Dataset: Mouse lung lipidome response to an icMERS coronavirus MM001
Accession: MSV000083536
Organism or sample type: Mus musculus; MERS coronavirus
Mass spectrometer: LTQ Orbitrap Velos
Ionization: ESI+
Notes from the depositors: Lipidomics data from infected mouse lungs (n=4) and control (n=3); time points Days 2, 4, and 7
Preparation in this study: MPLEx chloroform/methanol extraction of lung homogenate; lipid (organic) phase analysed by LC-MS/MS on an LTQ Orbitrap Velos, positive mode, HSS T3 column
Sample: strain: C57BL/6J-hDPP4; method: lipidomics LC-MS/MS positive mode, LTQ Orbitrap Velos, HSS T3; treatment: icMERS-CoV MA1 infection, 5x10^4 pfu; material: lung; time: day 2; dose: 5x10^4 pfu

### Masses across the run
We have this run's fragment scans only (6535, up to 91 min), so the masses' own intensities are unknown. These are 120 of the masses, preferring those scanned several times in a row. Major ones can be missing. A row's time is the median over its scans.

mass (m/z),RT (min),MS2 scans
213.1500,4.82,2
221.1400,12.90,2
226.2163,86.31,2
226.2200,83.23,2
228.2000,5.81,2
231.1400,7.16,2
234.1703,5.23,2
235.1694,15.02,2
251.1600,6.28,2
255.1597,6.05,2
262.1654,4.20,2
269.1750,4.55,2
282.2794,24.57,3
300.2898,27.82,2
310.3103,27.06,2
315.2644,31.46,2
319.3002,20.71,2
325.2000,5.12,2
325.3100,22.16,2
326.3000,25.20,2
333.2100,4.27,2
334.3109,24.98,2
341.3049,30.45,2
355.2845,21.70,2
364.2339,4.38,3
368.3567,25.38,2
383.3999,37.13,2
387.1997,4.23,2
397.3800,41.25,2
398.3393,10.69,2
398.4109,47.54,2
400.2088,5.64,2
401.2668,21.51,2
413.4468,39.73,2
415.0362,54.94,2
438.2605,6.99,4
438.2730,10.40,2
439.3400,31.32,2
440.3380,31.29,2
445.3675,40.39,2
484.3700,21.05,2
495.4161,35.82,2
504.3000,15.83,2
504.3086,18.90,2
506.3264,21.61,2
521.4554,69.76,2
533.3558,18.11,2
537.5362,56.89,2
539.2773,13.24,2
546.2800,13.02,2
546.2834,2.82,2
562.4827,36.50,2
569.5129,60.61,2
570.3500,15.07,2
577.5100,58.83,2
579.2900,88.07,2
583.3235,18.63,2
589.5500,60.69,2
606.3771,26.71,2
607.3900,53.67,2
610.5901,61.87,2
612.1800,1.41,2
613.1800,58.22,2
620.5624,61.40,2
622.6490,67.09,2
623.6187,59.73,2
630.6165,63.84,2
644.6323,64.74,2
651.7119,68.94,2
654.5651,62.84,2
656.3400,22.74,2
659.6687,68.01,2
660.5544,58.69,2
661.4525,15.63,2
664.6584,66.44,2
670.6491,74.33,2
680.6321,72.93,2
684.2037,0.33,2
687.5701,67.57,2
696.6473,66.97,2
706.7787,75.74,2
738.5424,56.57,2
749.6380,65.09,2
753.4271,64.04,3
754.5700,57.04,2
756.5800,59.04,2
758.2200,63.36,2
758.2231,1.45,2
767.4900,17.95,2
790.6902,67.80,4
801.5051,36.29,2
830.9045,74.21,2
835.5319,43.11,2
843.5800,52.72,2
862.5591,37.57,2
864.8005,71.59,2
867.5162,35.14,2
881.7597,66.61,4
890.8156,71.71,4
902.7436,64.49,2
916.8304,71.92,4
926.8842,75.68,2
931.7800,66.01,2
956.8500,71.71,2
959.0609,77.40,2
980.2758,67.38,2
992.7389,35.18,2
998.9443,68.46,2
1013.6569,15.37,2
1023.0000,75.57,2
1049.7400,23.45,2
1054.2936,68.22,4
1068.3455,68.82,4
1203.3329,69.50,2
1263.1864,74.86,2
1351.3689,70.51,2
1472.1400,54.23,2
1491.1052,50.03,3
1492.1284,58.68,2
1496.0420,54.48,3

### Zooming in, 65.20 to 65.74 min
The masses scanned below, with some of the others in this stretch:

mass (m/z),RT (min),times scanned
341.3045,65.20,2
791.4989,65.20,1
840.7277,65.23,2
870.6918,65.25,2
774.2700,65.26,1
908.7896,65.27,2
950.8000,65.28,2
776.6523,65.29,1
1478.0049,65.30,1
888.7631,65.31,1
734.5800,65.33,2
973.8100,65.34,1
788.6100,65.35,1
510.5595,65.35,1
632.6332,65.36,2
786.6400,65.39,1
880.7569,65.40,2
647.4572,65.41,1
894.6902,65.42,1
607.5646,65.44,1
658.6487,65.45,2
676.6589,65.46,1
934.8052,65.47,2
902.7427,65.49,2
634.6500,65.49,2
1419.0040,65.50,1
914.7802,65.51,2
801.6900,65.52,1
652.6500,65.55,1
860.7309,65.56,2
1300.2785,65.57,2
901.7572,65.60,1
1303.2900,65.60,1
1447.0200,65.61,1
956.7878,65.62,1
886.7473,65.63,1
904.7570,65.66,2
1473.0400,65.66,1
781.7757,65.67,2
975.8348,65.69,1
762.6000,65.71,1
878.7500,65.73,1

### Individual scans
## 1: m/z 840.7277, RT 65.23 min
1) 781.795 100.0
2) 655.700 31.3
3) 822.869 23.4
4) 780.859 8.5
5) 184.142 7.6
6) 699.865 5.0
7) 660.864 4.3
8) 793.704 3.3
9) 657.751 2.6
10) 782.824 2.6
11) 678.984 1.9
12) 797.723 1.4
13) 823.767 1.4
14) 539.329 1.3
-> Ion formula probably C50H98NO8+. Some main peaks are unassigned, so the spectrum may be mixed.

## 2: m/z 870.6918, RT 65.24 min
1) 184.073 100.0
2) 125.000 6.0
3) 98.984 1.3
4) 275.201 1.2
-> C50H97NO8P+; most likely C50H96NO8P as [M+H]+. No structure assigned. Confidence 0.95.
Peak formulas, by exact mass:
- m/z 125.000 C2H6O4P+
- m/z 184.073 C5H15NO4P+

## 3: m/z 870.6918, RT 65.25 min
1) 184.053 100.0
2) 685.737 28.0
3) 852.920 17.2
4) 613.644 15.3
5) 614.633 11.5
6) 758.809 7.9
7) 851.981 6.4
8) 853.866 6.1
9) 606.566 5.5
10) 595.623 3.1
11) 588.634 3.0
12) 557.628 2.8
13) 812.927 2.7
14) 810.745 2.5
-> C50H97NO8P+; most likely C50H96NO8P as [M+H]+. No structure assigned. This scan alone may not settle the call. Confidence 0.89.

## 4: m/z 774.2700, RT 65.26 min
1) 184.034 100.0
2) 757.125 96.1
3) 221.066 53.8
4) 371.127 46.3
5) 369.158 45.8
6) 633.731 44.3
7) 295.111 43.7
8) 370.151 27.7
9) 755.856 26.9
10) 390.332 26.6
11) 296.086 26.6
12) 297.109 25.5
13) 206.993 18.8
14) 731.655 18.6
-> Reads as siloxane background ion. This scan alone may not settle the call. Confidence 0.93.

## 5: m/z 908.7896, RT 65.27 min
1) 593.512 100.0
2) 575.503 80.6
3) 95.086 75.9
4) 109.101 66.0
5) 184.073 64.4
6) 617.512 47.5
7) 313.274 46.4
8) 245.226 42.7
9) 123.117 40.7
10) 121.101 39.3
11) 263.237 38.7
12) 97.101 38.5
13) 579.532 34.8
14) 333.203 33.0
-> Fragments with one fitting formula: 123.117 C9H15+, 121.101 C9H13+, 109.101 C8H13+, 97.101 C7H13+, 95.086 C7H11+.

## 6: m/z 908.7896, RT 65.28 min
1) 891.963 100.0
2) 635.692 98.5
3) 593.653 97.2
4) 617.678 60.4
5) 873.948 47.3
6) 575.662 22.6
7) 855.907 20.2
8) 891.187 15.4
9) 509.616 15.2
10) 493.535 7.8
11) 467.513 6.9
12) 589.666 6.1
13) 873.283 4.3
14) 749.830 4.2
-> Ion formula probably C55H106NO8+. This scan alone may not settle the call.

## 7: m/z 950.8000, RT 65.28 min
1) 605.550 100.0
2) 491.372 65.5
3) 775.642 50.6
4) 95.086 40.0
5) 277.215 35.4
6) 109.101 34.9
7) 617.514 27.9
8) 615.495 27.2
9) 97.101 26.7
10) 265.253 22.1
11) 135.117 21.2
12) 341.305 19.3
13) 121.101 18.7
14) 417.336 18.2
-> Ion formula probably C57H108NO9+.
Peak formulas, by exact mass:
- m/z 95.086 C7H11+
- m/z 97.101 C7H13+
- m/z 109.101 C8H13+
- m/z 121.101 C9H13+
- m/z 135.117 C10H15+
- m/z 265.253 C18H33O+
- m/z 277.215 C18H29O2+
- m/z 341.305 C21H41O3+
- m/z 417.336 C27H45O3+
- m/z 491.372 C30H51O5+
- m/z 605.550 C39H73O4+
- m/z 617.514 C39H69O5+
- m/z 775.642 C48H87O7+ (loss of C9H21NO2)

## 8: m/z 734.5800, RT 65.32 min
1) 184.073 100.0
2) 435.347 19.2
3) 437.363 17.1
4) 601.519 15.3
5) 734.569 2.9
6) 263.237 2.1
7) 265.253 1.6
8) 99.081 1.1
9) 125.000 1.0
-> Ion formula probably C39H81N3O7P+. Confidence 0.61.
Peak formulas, by exact mass:
- m/z 437.363 C27H49O4+

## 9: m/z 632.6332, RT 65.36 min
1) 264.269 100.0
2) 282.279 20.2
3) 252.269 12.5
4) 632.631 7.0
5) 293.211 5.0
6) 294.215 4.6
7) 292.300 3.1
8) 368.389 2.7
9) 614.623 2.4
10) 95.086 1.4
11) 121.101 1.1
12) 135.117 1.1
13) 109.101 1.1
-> Cer 18:1;O2/24:0, C42H83NO3, [M+H-H2O]+; ceramide by its class-specific fragments.
Peak formulas, by exact mass:
- m/z 252.269 C17H34N+
- m/z 264.269 C18H34N+
- m/z 282.279 C18H36NO+
- m/z 632.631 C42H82NO2+ (precursor)

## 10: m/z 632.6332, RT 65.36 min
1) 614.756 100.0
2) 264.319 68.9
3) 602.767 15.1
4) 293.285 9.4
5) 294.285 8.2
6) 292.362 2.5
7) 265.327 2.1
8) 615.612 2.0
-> The ion is C42H82NO2+. This scan alone may not settle the call. Some main peaks are unassigned, so the spectrum may be mixed.

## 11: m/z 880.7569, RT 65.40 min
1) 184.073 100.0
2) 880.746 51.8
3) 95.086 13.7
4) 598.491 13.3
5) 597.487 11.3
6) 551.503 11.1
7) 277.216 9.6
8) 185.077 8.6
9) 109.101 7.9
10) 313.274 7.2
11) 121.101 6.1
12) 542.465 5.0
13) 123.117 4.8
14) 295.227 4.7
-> Fragments with one fitting formula: 121.101 C9H13+, 109.101 C8H13+, 95.086 C7H11+.

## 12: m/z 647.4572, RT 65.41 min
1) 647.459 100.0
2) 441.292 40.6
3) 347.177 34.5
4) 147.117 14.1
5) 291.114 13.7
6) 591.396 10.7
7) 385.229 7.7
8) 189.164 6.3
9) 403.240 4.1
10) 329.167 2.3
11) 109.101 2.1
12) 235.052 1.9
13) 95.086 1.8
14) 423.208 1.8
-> [M+H]+ of C42H63O3P; best candidate, uncertain: Irgafos 168, CC(C)(C)c1ccc(OP(Oc2ccc(C(C)(C)C)cc2C(C)(C)C)Oc2ccc(C(C)(C)C)cc2C(C)(C)C)c(C(C)(C)C)c1. Confidence 0.61.
Ranked candidates for C42H63O3P [M+H]+:
- 0.61 Irgafos 168, CC(C)(C)c1ccc(OP(Oc2ccc(C(C)(C)C)cc2C(C)(C)C)Oc2ccc(C(C)(C)C)cc2C(C)(C)C)c(C(C)(C)C)c1
- 0.04 tris(3,5-ditert-butylphenyl) phosphite, CC(C)(C)c1cc(OP(Oc2cc(C(C)(C)C)cc(C(C)(C)C)c2)Oc2cc(C(C)(C)C)cc(C(C)(C)C)c2)cc(C(C)(C)C)c1
- 0.35 other
Peak formulas, by exact mass:
- m/z 95.086 C7H11+
- m/z 109.101 C8H13+
- m/z 147.117 C11H15+
- m/z 189.164 C14H21+
- m/z 235.052 C12H12O3P+
- m/z 291.114 C16H20O3P+
- m/z 403.240 C24H36O3P+
- m/z 423.208 C26H32O3P+
- m/z 591.396 C38H56O3P+ (loss of C4H8)
- m/z 647.459 C42H64O3P+ (precursor)

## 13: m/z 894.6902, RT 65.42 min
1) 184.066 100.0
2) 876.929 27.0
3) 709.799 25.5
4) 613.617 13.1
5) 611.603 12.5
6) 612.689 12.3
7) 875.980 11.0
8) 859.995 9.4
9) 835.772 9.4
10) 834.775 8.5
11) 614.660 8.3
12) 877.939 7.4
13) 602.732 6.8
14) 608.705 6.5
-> Tentatively the lipid PC 44:4 (C52H96NO8P, [M+H]+). This scan alone may not settle the call. Confidence 0.69.
Peak formulas, by exact mass:
- m/z 614.660 C43H84N+

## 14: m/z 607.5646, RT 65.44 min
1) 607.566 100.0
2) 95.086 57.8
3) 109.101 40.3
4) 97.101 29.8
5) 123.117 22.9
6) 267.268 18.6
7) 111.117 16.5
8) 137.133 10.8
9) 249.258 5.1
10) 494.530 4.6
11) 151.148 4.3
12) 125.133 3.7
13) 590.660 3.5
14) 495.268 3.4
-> The ion is C39H75O4+. Confidence 1.00.
Peak formulas, by exact mass:
- m/z 95.086 C7H11+
- m/z 97.101 C7H13+
- m/z 109.101 C8H13+
- m/z 111.117 C8H15+
- m/z 123.117 C9H15+
- m/z 125.133 C9H17+
- m/z 137.133 C10H17+
- m/z 151.148 C11H19+
- m/z 249.258 C18H33+
- m/z 267.268 C18H35O+
- m/z 607.566 C39H75O4+ (precursor)

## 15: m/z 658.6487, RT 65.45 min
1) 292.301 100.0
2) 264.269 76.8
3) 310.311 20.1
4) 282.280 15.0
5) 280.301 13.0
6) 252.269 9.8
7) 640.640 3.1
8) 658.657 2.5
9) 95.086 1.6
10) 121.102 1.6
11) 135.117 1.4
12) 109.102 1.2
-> Lipid: Cer 44:2;O2 (C44H85NO3, [M+H-H2O]+). Only the total of carbons and double bonds is known.
Peak formulas, by exact mass:
- m/z 252.269 C17H34N+
- m/z 264.269 C18H34N+
- m/z 280.301 C19H38N+
- m/z 282.280 C18H36NO+
- m/z 292.301 C20H38N+
- m/z 310.311 C20H40NO+
- m/z 658.657 C44H84NO2+ (precursor)

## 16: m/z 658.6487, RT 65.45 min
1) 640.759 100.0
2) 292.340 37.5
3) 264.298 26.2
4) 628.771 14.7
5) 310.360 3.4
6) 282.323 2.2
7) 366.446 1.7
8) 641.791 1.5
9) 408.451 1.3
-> The ion is C44H84NO2+. This scan alone may not settle the call. Some main peaks are unassigned, so the spectrum may be mixed.

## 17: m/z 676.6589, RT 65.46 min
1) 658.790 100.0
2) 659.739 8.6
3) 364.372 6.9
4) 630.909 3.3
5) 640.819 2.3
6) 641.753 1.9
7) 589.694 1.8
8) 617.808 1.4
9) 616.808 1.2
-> Ion formula probably C44H86NO3+. Another ion of the same compound would help confirm this. Some main peaks are unassigned, so the spectrum may be mixed.

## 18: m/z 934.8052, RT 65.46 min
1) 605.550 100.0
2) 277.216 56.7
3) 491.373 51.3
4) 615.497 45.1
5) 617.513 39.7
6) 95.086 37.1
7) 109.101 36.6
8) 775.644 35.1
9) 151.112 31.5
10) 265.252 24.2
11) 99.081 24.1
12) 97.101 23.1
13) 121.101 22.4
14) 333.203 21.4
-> Ion formula probably C57H108NO8+.
Peak formulas, by exact mass:
- m/z 95.086 C7H11+
- m/z 97.101 C7H13+
- m/z 99.081 C6H11O+
- m/z 109.101 C8H13+
- m/z 121.101 C9H13+
- m/z 151.112 C10H15O+
- m/z 265.252 C18H33O+
- m/z 277.216 C18H29O2+
- m/z 491.373 C30H51O5+
- m/z 605.550 C39H73O4+
- m/z 617.513 C39H69O5+
- m/z 775.644 C48H87O7+ (loss of C9H21NO)

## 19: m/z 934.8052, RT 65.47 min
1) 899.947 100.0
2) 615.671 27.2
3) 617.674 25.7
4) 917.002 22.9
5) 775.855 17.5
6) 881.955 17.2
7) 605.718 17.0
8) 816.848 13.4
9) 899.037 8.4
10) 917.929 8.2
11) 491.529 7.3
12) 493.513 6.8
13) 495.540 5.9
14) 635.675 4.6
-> Ion formula probably C57H108NO8+. This scan alone may not settle the call. Some main peaks are unassigned, so the spectrum may be mixed.

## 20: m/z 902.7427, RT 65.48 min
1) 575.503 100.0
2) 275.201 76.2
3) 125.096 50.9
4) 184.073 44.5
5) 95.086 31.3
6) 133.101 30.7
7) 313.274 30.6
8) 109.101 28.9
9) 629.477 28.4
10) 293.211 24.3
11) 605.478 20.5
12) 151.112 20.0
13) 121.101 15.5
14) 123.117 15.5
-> Fragments with one fitting formula: 133.101 C10H13+, 123.117 C9H15+, 121.101 C9H13+, 109.101 C8H13+, 95.086 C7H11+. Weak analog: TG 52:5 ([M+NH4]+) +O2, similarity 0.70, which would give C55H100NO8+.

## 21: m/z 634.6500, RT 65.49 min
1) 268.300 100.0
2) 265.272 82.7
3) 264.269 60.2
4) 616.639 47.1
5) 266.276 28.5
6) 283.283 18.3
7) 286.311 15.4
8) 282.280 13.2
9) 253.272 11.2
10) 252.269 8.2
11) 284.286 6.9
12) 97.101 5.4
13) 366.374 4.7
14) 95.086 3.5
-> Losses from the precursor: H2O to 616.639. Fragments with one fitting formula: 97.101 C7H13+.

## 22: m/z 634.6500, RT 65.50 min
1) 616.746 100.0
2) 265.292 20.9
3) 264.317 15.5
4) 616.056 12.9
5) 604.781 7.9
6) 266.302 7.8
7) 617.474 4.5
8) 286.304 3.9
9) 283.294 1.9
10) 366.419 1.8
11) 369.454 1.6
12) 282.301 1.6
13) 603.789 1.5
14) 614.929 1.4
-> The ion is C42H84NO2+. This scan alone may not settle the call. Some main peaks are unassigned, so the spectrum may be mixed.

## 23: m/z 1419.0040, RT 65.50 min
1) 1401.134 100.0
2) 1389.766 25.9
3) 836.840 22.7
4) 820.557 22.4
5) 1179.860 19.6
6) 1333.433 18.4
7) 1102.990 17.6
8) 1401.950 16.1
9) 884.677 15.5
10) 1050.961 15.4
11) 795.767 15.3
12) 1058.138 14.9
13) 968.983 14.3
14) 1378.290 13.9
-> Ion formula probably C77H146NO17P2+. Some main peaks are unassigned, so the spectrum may be mixed.

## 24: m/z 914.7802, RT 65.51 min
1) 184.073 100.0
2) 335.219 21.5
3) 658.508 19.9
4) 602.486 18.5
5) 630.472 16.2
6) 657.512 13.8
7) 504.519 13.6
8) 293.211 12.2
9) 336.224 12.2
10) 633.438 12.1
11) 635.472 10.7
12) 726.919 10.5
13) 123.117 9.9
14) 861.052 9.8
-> Fragments with one fitting formula: 123.117 C9H15+.

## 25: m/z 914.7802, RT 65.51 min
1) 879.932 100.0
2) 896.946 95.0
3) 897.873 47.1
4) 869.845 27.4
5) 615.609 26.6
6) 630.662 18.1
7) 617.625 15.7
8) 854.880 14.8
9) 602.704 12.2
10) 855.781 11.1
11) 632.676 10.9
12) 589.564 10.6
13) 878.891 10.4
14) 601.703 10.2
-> Ion formula probably C57H104NO7+.

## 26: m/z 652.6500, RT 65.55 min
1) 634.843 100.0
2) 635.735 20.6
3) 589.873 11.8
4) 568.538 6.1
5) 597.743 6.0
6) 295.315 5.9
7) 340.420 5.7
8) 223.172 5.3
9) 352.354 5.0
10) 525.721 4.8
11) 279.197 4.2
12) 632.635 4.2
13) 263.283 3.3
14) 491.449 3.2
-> Ion formula probably C42H84NO3+. What was isolated is the M+2 isotope of that ion.

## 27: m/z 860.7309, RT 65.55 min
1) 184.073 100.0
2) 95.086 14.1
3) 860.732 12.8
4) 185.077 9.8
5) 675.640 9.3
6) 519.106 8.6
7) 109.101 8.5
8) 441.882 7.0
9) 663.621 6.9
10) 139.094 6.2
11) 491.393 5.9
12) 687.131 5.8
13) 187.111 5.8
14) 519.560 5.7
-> Fragments with one fitting formula: 109.101 C8H13+, 95.086 C7H11+.

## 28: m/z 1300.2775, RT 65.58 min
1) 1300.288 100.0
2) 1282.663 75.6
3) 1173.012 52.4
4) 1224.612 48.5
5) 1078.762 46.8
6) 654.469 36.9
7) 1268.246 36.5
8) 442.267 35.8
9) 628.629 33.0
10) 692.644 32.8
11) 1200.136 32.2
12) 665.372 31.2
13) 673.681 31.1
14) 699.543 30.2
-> Ion formula probably C84H167N2O6+. Another ion of the same compound would help confirm this. Some main peaks are unassigned, so the spectrum may be mixed.

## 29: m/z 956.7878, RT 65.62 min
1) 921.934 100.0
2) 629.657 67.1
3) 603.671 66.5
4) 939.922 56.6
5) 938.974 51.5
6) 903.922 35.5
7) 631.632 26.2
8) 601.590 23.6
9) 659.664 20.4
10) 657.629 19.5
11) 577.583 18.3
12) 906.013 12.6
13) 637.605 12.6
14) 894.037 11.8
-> Ion formula probably C57H107NNaO8+. Another ion of the same compound would help confirm this.

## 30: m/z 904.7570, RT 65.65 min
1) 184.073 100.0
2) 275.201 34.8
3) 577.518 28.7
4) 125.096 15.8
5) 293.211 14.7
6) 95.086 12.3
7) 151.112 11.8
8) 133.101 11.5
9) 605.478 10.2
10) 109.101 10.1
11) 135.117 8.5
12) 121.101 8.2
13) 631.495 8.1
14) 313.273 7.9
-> Fragments with one fitting formula: 133.101 C10H13+, 121.101 C9H13+, 109.101 C8H13+, 95.086 C7H11+.

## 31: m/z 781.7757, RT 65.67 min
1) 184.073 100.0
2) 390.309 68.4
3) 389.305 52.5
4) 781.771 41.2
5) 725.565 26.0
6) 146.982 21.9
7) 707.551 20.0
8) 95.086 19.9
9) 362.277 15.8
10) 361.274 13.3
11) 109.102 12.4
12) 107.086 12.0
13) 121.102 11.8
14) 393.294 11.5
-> Fragments with one fitting formula: 121.102 C9H13+, 109.102 C8H13+, 107.086 C8H11+, 95.086 C7H11+.

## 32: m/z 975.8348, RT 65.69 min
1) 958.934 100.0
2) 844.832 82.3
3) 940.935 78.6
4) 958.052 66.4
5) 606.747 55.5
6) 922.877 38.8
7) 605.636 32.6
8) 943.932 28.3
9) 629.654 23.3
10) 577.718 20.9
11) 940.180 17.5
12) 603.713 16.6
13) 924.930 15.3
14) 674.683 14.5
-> Ion formula probably C59H111N2O8+. Another ion of the same compound would help confirm this.

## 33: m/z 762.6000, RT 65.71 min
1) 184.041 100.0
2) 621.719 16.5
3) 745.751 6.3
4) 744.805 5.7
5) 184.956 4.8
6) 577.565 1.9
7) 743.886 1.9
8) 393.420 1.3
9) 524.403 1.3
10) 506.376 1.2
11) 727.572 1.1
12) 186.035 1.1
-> Ion formula probably C42H85NO8P+. Confidence 0.74.
Peak formulas, by exact mass:
- m/z 184.041 C11H6NO2+

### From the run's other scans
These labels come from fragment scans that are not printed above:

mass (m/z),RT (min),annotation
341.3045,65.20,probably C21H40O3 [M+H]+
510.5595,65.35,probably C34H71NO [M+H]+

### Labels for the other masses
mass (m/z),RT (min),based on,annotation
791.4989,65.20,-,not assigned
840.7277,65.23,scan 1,tentatively C50H98NO8+ (the spectrum may be mixed)
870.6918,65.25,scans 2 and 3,probably C50H96NO8P [M+H]+
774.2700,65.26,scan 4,probably a siloxane background ion
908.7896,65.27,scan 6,tentatively C55H106NO8+
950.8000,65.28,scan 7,tentatively C57H108NO9+
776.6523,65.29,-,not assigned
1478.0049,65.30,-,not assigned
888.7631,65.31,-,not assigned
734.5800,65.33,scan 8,tentatively C39H81N3O7P+
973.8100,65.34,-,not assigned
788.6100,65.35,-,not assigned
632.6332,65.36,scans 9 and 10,"Cer 18:1;O2/24:0, C42H83NO3 [M+H-H2O]+"
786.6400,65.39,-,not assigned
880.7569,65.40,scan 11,not assigned
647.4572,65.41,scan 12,"tentatively Irgafos 168, C42H63O3P [M+H]+, usually a lab contaminant"
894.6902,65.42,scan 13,"tentatively PC 44:4, C52H96NO8P [M+H]+"
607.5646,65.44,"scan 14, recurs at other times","C39H75O4+ (perhaps background, or a peak's tail)"
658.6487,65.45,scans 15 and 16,"Cer 44:2;O2, C44H85NO3 [M+H-H2O]+"
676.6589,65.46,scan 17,tentatively C44H86NO3+ (the spectrum may be mixed)
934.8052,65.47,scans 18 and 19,tentatively C57H108NO8+
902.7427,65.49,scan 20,not assigned
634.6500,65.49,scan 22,probably C42H84NO2+ (the spectrum may be mixed)
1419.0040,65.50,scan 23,tentatively C77H146NO17P2+ (the spectrum may be mixed)
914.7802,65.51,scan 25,tentatively C57H104NO7+
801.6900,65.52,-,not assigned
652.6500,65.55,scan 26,perhaps an isotope peak of C42H84NO3+
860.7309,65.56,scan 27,not assigned
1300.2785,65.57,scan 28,tentatively C84H167N2O6+ (the spectrum may be mixed)
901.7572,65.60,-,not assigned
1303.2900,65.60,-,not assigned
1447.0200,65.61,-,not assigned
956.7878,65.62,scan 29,tentatively C57H107NNaO8+
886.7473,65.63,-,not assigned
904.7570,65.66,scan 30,not assigned
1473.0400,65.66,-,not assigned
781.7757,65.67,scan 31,not assigned
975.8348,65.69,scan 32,tentatively C59H111N2O8+
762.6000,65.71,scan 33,tentatively C42H85NO8P+
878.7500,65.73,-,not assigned